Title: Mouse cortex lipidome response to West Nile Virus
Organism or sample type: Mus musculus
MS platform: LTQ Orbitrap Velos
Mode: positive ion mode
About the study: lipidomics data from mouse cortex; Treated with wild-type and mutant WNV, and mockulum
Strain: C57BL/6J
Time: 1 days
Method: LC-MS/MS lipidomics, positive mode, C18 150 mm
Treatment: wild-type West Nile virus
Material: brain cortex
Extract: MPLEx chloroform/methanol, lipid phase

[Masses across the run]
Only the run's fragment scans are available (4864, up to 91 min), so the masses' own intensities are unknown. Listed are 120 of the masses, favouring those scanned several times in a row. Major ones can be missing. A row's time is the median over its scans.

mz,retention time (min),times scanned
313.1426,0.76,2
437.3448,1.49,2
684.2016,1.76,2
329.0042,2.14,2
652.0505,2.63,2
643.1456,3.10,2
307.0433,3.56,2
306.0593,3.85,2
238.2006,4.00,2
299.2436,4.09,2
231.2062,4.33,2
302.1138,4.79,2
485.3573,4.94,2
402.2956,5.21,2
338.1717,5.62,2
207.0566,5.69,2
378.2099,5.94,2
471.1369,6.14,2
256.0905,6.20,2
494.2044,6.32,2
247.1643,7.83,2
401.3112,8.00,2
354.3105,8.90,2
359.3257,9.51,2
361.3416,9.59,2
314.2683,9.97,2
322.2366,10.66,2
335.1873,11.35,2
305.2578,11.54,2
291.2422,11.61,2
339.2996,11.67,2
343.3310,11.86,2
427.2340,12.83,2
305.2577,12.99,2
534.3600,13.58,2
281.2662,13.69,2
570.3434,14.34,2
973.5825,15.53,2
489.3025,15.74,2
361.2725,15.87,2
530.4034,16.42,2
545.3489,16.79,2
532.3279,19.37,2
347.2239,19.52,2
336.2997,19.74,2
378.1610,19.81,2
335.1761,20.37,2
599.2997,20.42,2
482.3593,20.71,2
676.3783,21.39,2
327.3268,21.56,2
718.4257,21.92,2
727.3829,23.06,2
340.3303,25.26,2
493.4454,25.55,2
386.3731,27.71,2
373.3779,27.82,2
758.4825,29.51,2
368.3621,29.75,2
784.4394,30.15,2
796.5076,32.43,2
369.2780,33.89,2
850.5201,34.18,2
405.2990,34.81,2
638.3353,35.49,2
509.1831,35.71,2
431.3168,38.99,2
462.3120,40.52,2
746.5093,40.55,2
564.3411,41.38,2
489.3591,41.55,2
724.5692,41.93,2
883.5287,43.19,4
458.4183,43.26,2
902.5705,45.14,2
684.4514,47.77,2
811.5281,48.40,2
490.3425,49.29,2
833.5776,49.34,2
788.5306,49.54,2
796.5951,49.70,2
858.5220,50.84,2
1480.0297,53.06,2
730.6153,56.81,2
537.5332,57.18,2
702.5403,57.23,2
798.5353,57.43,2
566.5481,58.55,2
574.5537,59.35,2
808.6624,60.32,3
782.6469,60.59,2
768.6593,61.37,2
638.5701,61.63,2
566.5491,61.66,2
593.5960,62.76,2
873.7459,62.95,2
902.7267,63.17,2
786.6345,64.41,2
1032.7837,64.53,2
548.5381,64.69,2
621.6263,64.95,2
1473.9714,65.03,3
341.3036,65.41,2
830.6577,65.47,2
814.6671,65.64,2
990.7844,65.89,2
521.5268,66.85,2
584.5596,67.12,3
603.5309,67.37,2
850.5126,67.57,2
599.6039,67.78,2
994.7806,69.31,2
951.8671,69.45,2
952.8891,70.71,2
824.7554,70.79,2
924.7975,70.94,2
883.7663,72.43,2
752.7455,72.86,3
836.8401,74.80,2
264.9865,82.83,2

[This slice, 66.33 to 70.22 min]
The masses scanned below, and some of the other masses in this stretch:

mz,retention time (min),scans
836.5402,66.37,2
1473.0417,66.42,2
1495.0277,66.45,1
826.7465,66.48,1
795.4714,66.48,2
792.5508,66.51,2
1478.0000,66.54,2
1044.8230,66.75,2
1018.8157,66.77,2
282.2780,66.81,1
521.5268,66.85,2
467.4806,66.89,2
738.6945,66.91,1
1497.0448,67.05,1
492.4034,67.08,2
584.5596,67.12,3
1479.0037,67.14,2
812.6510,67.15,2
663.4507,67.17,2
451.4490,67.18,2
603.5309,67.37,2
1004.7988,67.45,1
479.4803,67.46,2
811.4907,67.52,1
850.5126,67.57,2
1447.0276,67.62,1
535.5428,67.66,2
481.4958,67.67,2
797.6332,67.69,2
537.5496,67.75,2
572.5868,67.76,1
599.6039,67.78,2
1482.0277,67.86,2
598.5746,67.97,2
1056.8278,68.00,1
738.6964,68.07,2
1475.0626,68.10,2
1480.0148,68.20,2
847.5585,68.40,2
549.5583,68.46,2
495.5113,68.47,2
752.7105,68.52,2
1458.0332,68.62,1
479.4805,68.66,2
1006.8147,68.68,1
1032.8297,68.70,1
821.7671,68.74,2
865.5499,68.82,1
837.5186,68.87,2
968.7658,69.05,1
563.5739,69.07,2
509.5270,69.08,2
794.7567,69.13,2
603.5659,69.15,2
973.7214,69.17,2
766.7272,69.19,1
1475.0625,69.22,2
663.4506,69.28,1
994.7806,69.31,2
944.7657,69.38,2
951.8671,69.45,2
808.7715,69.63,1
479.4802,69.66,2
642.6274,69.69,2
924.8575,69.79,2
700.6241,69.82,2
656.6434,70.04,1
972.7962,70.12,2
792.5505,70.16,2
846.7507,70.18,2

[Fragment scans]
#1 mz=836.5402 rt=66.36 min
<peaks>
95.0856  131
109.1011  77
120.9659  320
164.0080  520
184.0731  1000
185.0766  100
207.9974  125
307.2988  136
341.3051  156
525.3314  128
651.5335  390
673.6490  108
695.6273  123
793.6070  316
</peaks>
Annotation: C46H79NO10P+; most likely C46H78NO10P as [M+H]+. No structure assigned. Confidence 0.84.
Fragment ions: 525.3314: C29H50O6P+; 341.3051: C21H41O3+; 307.2988: C21H39O+; 184.0731: C5H15NO4P+; 109.1011: C8H13+; 95.0856: C7H11+

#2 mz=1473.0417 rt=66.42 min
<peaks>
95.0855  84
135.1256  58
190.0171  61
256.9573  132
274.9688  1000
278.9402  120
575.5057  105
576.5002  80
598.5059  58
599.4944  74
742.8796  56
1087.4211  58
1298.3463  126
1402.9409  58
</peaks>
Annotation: Tentative composition C81H152NO17P2+. Confidence 0.80. Likely class: Glycerophospholipids. Another ion of the same compound would help confirm this.
Fragment ions: 256.9573: C4H4NO10P+•; 95.0855: C7H11+

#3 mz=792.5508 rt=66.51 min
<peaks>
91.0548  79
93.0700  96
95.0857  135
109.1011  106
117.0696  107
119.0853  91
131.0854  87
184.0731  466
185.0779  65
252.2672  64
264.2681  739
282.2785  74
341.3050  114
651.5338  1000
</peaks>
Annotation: Ion formula C45H79NO8P+; adduct and structure open. Confidence 1.00.
Fragment ions: 651.5338: C43H71O4+; 341.3050: C21H41O3+; 282.2785: C18H36NO+; 264.2681: C18H34N+; 252.2672: C17H34N+; 184.0731: C5H15NO4P+; 131.0854: C10H11+; 119.0853: C9H11+; 117.0696: C9H9+; 109.1011: C8H13+; 95.0857: C7H11+; 93.0700: C7H9+; 91.0548: C7H7+

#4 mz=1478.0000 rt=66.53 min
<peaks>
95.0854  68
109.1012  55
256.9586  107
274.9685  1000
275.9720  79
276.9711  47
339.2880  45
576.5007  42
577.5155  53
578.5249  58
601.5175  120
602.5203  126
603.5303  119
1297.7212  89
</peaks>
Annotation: Tentatively the lipid CL 72:5 (C81H148O17P2, [M+Na]+). This scan alone may not settle the call. Confidence 0.54.
Fragment ions: 274.9685: C3H10NaO9P2+; 256.9586: C3H8NaO8P2+; 109.1012: C8H13+; 95.0854: C7H11+

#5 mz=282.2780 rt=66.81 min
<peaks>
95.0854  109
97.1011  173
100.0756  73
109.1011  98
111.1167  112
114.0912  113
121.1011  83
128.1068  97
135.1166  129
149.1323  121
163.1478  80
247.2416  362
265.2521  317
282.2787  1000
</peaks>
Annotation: Ion formula C18H36NO+; adduct and structure open. Confidence 1.00.
Fragment ions: 282.2787: C18H36NO+ precursor; 265.2521: C18H33O+; 247.2416: C18H31+; 149.1323: C11H17+; 135.1166: C10H15+; 128.1068: C7H14NO+; 121.1011: C9H13+; 114.0912: C6H12NO+; 111.1167: C8H15+; 109.1011: C8H13+; 100.0756: C5H10NO+; 97.1011: C7H13+; 95.0854: C7H11+

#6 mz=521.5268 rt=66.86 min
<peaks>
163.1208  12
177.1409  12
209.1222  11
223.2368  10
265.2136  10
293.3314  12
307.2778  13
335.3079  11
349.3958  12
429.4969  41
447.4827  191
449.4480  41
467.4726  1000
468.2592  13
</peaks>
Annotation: Likely inorganic or metal-containing ion. This scan alone may not settle the call. Confidence 0.78.

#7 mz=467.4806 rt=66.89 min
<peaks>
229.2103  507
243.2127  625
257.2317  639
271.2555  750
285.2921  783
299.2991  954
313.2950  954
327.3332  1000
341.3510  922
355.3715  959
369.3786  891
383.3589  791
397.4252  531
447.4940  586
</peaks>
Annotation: Tentative composition C31H63O2+. This scan alone may not settle the call. Some main peaks are unassigned, so the spectrum may be mixed.

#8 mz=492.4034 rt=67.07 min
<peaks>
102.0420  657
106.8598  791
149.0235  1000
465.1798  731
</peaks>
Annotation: Tentative composition C30H54NO4+.

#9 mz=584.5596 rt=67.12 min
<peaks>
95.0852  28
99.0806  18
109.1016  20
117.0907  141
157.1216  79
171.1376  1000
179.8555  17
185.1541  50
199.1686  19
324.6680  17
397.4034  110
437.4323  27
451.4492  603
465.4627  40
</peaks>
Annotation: Tentative composition C36H74NO4+. This scan alone may not settle the call. Confidence 0.72.
Fragment ions: 451.4492: C30H59O2+; 397.4034: C26H53O2+; 185.1541: C11H21O2+; 171.1376: C10H19O2+; 157.1216: C9H17O2+; 117.0907: C6H13O2+

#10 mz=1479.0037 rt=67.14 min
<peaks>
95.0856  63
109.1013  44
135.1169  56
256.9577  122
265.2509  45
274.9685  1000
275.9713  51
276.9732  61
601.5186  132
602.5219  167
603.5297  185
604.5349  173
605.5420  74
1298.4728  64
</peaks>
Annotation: Fragments with one fitting formula: 135.1169 C10H15+, 95.0856 C7H11+.

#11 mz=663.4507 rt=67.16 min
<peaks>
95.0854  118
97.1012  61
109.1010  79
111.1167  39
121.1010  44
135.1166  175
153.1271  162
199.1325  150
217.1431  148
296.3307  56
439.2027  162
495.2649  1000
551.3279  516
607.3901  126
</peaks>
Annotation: Likely Tris(2,4-di-tert-butylphenyl)phosphate, CC(C)(C)c1ccc(OP(=O)(Oc2ccc(C(C)(C)C)cc2C(C)(C)C)Oc2ccc(C(C)(C)C)cc2C(C)(C)C)c(C(C)(C)C)c1 (C42H63O4P, [M+H]+). Confidence 0.74.
Candidates for C42H63O4P [M+H]+, with the chance of each: Tris(2,4-di-tert-butylphenyl)phosphate, CC(C)(C)c1ccc(OP(=O)(Oc2ccc(C(C)(C)C)cc2C(C)(C)C)Oc2ccc(C(C)(C)C)cc2C(C)(C)C)c(C(C)(C)C)c1, p=0.74; tris(3,5-ditert-butylphenyl) phosphate, CC(C)(C)c1cc(OP(=O)(Oc2cc(C(C)(C)C)cc(C(C)(C)C)c2)Oc2cc(C(C)(C)C)cc(C(C)(C)C)c2)cc(C(C)(C)C)c1, p=0.04; other, p=0.22
Fragment ions: 607.3901: C38H56O4P+; 551.3279: C34H48O4P+; 495.2649: C30H40O4P+; 439.2027: C26H32O4P+; 153.1271: C10H17O+; 135.1166: C10H15+; 121.1010: C9H13+; 109.1010: C8H13+; 97.1012: C7H13+; 95.0854: C7H11+

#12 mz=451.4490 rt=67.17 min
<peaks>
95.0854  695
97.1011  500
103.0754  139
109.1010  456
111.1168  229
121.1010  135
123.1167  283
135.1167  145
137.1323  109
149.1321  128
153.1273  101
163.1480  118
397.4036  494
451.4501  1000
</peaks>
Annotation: Level 4: C30H59O2+.
Fragment ions: 451.4501: C30H59O2+ precursor; 397.4036: C26H53O2+; 163.1480: C12H19+; 153.1273: C10H17O+; 149.1321: C11H17+; 137.1323: C10H17+; 135.1167: C10H15+; 123.1167: C9H15+; 121.1010: C9H13+; 111.1168: C8H15+; 109.1010: C8H13+; 103.0754: C5H11O2+; 97.1011: C7H13+; 95.0854: C7H11+

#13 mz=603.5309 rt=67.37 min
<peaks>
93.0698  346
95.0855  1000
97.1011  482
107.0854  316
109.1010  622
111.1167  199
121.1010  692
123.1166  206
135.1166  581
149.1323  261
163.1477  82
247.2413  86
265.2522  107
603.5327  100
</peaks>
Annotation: C39H71O4+; most likely C39H72O5 as [M+H-H2O]+. No structure assigned. Confidence 0.96. Likely class: Glycerolipids.
Fragment ions: 603.5327: C39H71O4+ precursor; 265.2522: C18H33O+; 247.2413: C18H31+; 163.1477: C12H19+; 149.1323: C11H17+; 135.1166: C10H15+; 123.1166: C9H15+; 121.1010: C9H13+; 111.1167: C8H15+; 109.1010: C8H13+; 107.0854: C8H11+; 97.1011: C7H13+; 95.0855: C7H11+; 93.0698: C7H9+

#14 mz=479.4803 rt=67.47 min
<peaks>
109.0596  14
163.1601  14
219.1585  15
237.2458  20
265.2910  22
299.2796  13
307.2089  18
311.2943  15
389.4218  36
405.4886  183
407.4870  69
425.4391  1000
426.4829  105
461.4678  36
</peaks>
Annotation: Tentative composition C32H63O2+. This scan alone may not settle the call.

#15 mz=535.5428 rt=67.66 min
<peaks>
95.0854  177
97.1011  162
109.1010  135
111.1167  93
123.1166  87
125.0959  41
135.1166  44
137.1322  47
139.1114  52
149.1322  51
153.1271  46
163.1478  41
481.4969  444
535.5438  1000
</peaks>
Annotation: Tentative composition C36H71O2+. Another ion of the same compound would help confirm this. Confidence 0.69.
Fragment ions: 535.5438: C36H71O2+ precursor; 481.4969: C32H65O2+; 163.1478: C12H19+; 153.1271: C10H17O+; 149.1322: C11H17+; 139.1114: C9H15O+; 137.1322: C10H17+; 135.1166: C10H15+; 125.0959: C8H13O+; 123.1166: C9H15+; 111.1167: C8H15+; 109.1010: C8H13+; 97.1011: C7H13+; 95.0854: C7H11+

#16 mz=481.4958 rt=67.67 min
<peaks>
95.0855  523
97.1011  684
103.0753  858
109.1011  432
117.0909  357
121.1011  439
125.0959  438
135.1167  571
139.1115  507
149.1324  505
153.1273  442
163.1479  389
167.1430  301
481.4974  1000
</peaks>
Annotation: [M+H]+ of C32H64O2; a weak lead is Methyl hentriacontanoate, CCCCCCCCCCCCCCCCCCCCCCCCCCCCCCC(=O)OC or something close to it. Confidence 0.51.
Candidates for C32H64O2 [M+H]+, with the chance of each: Methyl hentriacontanoate, CCCCCCCCCCCCCCCCCCCCCCCCCCCCCCC(=O)OC, p=0.21; ethyl triacontanoate, CCCCCCCCCCCCCCCCCCCCCCCCCCCCCC(=O)OCC, p=0.05; hexyl hexacosanoate, CCCCCCCCCCCCCCCCCCCCCCCCCC(=O)OCCCCCC, p=0.04; other, p=0.70
Fragment ions: 481.4974: C32H65O2+ precursor; 167.1430: C11H19O+; 163.1479: C12H19+; 153.1273: C10H17O+; 149.1324: C11H17+; 139.1115: C9H15O+; 135.1167: C10H15+; 125.0959: C8H13O+; 121.1011: C9H13+; 117.0909: C6H13O2+; 109.1011: C8H13+; 103.0753: C5H11O2+; 97.1011: C7H13+; 95.0855: C7H11+

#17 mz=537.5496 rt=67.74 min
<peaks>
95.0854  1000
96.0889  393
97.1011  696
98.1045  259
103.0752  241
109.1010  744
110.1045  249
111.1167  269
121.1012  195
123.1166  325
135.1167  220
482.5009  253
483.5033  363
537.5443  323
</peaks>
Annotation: Fragments with one fitting formula: 135.1167 C10H15+, 123.1166 C9H15+, 121.1012 C9H13+, 111.1167 C8H15+, 109.1010 C8H13+, 103.0752 C5H11O2+, 97.1011 C7H13+, 95.0854 C7H11+.

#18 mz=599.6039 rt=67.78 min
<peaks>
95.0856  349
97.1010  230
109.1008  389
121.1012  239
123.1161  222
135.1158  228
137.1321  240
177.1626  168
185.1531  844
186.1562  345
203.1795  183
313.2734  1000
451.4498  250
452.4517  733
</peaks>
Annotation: Fragments with one fitting formula: 137.1321 C10H17+, 123.1161 C9H15+, 121.1012 C9H13+, 109.1008 C8H13+, 97.1010 C7H13+, 95.0856 C7H11+.

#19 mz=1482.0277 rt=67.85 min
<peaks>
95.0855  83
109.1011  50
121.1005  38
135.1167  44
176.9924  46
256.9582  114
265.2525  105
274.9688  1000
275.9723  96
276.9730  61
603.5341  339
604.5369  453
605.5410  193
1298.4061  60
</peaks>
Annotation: Tentative composition C81H150NaO17P2+. What was isolated is the M+2 isotope of that ion. Confidence 0.77.

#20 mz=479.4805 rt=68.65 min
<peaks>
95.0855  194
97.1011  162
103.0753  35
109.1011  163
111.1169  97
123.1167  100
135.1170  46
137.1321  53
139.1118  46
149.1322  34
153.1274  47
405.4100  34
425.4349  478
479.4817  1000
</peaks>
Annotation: Tentative composition C32H63O2+. Confidence 0.58.
Fragment ions: 479.4817: C32H63O2+ precursor; 425.4349: C28H57O2+; 405.4100: C28H53O+; 153.1274: C10H17O+; 149.1322: C11H17+; 139.1118: C9H15O+; 137.1321: C10H17+; 135.1170: C10H15+; 123.1167: C9H15+; 111.1169: C8H15+; 109.1011: C8H13+; 103.0753: C5H11O2+; 97.1011: C7H13+; 95.0855: C7H11+

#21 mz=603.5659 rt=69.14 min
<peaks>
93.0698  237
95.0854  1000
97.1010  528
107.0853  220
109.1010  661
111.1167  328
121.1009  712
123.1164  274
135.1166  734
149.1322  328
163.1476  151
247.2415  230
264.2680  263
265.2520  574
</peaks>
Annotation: Formula candidates: C35H75N2O5+ 0.39. Fragments with one fitting formula: 163.1476 C12H19+, 149.1322 C11H17+, 135.1166 C10H15+, 123.1164 C9H15+, 121.1009 C9H13+, 111.1167 C8H15+, 109.1010 C8H13+, 107.0853 C8H11+, 97.1010 C7H13+, 95.0854 C7H11+, 93.0698 C7H9+.

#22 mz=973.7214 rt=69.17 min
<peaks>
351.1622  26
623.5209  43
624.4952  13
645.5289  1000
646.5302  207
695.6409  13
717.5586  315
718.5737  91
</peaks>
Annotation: Tentative composition C63H98NaO6+. This scan alone may not settle the call.

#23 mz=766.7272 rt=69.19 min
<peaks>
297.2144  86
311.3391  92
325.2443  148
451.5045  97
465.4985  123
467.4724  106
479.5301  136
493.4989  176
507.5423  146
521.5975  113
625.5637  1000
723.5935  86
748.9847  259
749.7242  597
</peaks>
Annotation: Tentative composition C48H96NO5+. Confidence 0.66.
Fragment ions: 493.4989: C33H65O2+

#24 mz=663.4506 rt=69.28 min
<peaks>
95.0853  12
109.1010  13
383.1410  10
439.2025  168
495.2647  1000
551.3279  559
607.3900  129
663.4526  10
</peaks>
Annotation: C42H63O4P, seen as [M+H]+. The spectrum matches Tris(2,4-di-tert-butylphenyl)phosphate, CC(C)(C)c1ccc(OP(=O)(Oc2ccc(C(C)(C)C)cc2C(C)(C)C)Oc2ccc(C(C)(C)C)cc2C(C)(C)C)c(C(C)(C)C)c1 (MSI level 2).
Fragment ions: 663.4526: C42H64O4P+ precursor; 607.3900: C38H56O4P+; 551.3279: C34H48O4P+; 495.2647: C30H40O4P+; 439.2025: C26H32O4P+; 383.1410: C22H24O4P+

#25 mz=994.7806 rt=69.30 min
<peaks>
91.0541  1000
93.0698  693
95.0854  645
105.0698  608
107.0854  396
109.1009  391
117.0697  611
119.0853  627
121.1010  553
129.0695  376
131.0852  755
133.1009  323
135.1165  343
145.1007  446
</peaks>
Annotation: Tentative composition C65H104NO6+.
Fragment ions: 145.1007: C11H13+; 135.1165: C10H15+; 133.1009: C10H13+; 131.0852: C10H11+; 129.0695: C10H9+; 121.1010: C9H13+; 119.0853: C9H11+; 117.0697: C9H9+; 109.1009: C8H13+; 107.0854: C8H11+; 105.0698: C8H9+; 95.0854: C7H11+; 93.0698: C7H9+; 91.0541: C7H7+

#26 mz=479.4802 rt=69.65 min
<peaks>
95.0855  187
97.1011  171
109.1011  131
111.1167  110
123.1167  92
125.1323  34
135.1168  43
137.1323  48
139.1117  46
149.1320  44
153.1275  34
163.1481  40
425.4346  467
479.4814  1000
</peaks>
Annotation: Tentative composition C32H63O2+. Confidence 0.58.
Fragment ions: 479.4814: C32H63O2+ precursor; 425.4346: C28H57O2+; 163.1481: C12H19+; 153.1275: C10H17O+; 149.1320: C11H17+; 139.1117: C9H15O+; 137.1323: C10H17+; 135.1168: C10H15+; 125.1323: C9H17+; 123.1167: C9H15+; 111.1167: C8H15+; 109.1011: C8H13+; 97.1011: C7H13+; 95.0855: C7H11+

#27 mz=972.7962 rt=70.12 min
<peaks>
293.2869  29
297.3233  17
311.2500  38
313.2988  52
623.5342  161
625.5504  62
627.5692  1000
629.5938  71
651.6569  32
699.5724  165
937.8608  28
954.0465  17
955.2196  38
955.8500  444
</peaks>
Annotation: Tentative composition C63H106NO6+.
Fragment ions: 699.5724: C48H75O3+; 627.5692: C42H75O3+

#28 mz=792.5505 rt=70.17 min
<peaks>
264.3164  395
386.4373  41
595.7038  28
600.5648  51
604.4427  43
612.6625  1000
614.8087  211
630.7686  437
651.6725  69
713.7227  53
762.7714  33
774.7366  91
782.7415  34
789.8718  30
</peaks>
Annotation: Tentative composition C45H79NO8P+. Some main peaks are unassigned, so the spectrum may be mixed.

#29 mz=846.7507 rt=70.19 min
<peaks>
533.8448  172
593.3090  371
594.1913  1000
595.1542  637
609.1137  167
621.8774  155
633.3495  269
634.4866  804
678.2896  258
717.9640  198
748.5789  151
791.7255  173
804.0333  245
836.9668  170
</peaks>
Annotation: Tentative composition C53H100NO6+.

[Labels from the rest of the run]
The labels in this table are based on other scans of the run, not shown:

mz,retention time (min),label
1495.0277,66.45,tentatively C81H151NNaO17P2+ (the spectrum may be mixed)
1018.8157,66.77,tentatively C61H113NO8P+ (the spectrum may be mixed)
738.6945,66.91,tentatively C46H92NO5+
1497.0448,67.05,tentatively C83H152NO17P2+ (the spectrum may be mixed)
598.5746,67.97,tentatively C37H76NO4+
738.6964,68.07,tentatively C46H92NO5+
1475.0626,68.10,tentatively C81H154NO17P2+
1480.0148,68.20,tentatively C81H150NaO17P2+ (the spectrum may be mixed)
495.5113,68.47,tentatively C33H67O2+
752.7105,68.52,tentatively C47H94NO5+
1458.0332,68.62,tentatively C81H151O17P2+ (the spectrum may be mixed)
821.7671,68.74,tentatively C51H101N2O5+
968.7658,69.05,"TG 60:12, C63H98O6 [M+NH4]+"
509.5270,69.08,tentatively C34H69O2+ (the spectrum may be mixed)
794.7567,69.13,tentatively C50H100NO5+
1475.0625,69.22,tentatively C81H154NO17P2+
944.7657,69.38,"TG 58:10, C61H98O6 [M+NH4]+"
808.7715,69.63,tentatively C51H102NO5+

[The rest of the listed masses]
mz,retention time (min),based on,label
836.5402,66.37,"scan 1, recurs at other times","probably C46H78NO10P [M+H]+ (perhaps background, or a peak's tail)"
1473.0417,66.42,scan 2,tentatively C81H152NO17P2+
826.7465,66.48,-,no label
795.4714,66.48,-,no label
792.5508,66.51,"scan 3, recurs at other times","C45H79NO8P+ (perhaps background, or a peak's tail)"
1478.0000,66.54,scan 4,"tentatively CL 72:5, C81H148O17P2 [M+Na]+"
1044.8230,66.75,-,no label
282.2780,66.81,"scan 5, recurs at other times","C18H36NO+ (perhaps background, or a peak's tail)"
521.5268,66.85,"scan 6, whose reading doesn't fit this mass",no label
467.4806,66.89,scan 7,tentatively C31H63O2+ (the spectrum may be mixed)
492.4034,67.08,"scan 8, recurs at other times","tentatively C30H54NO4+ (perhaps background, or a peak's tail)"
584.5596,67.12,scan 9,tentatively C36H74NO4+
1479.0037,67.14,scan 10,no label
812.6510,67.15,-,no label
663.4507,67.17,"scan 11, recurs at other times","likely Tris(2,4-di-tert-butylphenyl)phosphate, C42H63O4P [M+H]+, usually a lab contaminant (perhaps background, or a peak's tail)"
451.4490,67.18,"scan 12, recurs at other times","C30H59O2+ (perhaps background, or a peak's tail)"
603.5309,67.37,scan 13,probably C39H72O5 [M+H-H2O]+
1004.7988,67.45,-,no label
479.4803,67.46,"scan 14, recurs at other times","tentatively C32H63O2+ (perhaps background, or a peak's tail)"
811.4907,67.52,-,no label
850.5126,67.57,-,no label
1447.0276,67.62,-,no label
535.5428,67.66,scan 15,tentatively C36H71O2+
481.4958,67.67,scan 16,"tentatively Methyl hentriacontanoate or an isomer, C32H64O2 [M+H]+"
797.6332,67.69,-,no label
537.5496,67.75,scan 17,no label
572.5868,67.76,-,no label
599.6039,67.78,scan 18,no label
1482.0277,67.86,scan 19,perhaps an isotope peak of C81H150NaO17P2+
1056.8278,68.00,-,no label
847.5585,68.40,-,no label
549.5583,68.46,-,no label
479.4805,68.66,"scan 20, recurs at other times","tentatively C32H63O2+ (perhaps background, or a peak's tail)"
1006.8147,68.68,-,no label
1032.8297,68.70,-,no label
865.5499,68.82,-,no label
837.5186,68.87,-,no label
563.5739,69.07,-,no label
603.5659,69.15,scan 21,no label
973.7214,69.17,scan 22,tentatively C63H98NaO6+
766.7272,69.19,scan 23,tentatively C48H96NO5+
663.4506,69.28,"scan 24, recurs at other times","putatively Tris(2,4-di-tert-butylphenyl)phosphate, C42H63O4P [M+H]+, usually a lab contaminant (perhaps background, or a peak's tail)"
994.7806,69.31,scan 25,tentatively C65H104NO6+
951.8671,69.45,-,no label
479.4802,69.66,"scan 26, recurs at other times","tentatively C32H63O2+ (perhaps background, or a peak's tail)"
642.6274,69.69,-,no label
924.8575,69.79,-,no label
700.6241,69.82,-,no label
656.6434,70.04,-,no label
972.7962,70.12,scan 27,tentatively C63H106NO6+
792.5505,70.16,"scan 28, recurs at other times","tentatively C45H79NO8P+ (the spectrum may be mixed) (perhaps background, or a peak's tail)"
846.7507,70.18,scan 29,tentatively C53H100NO6+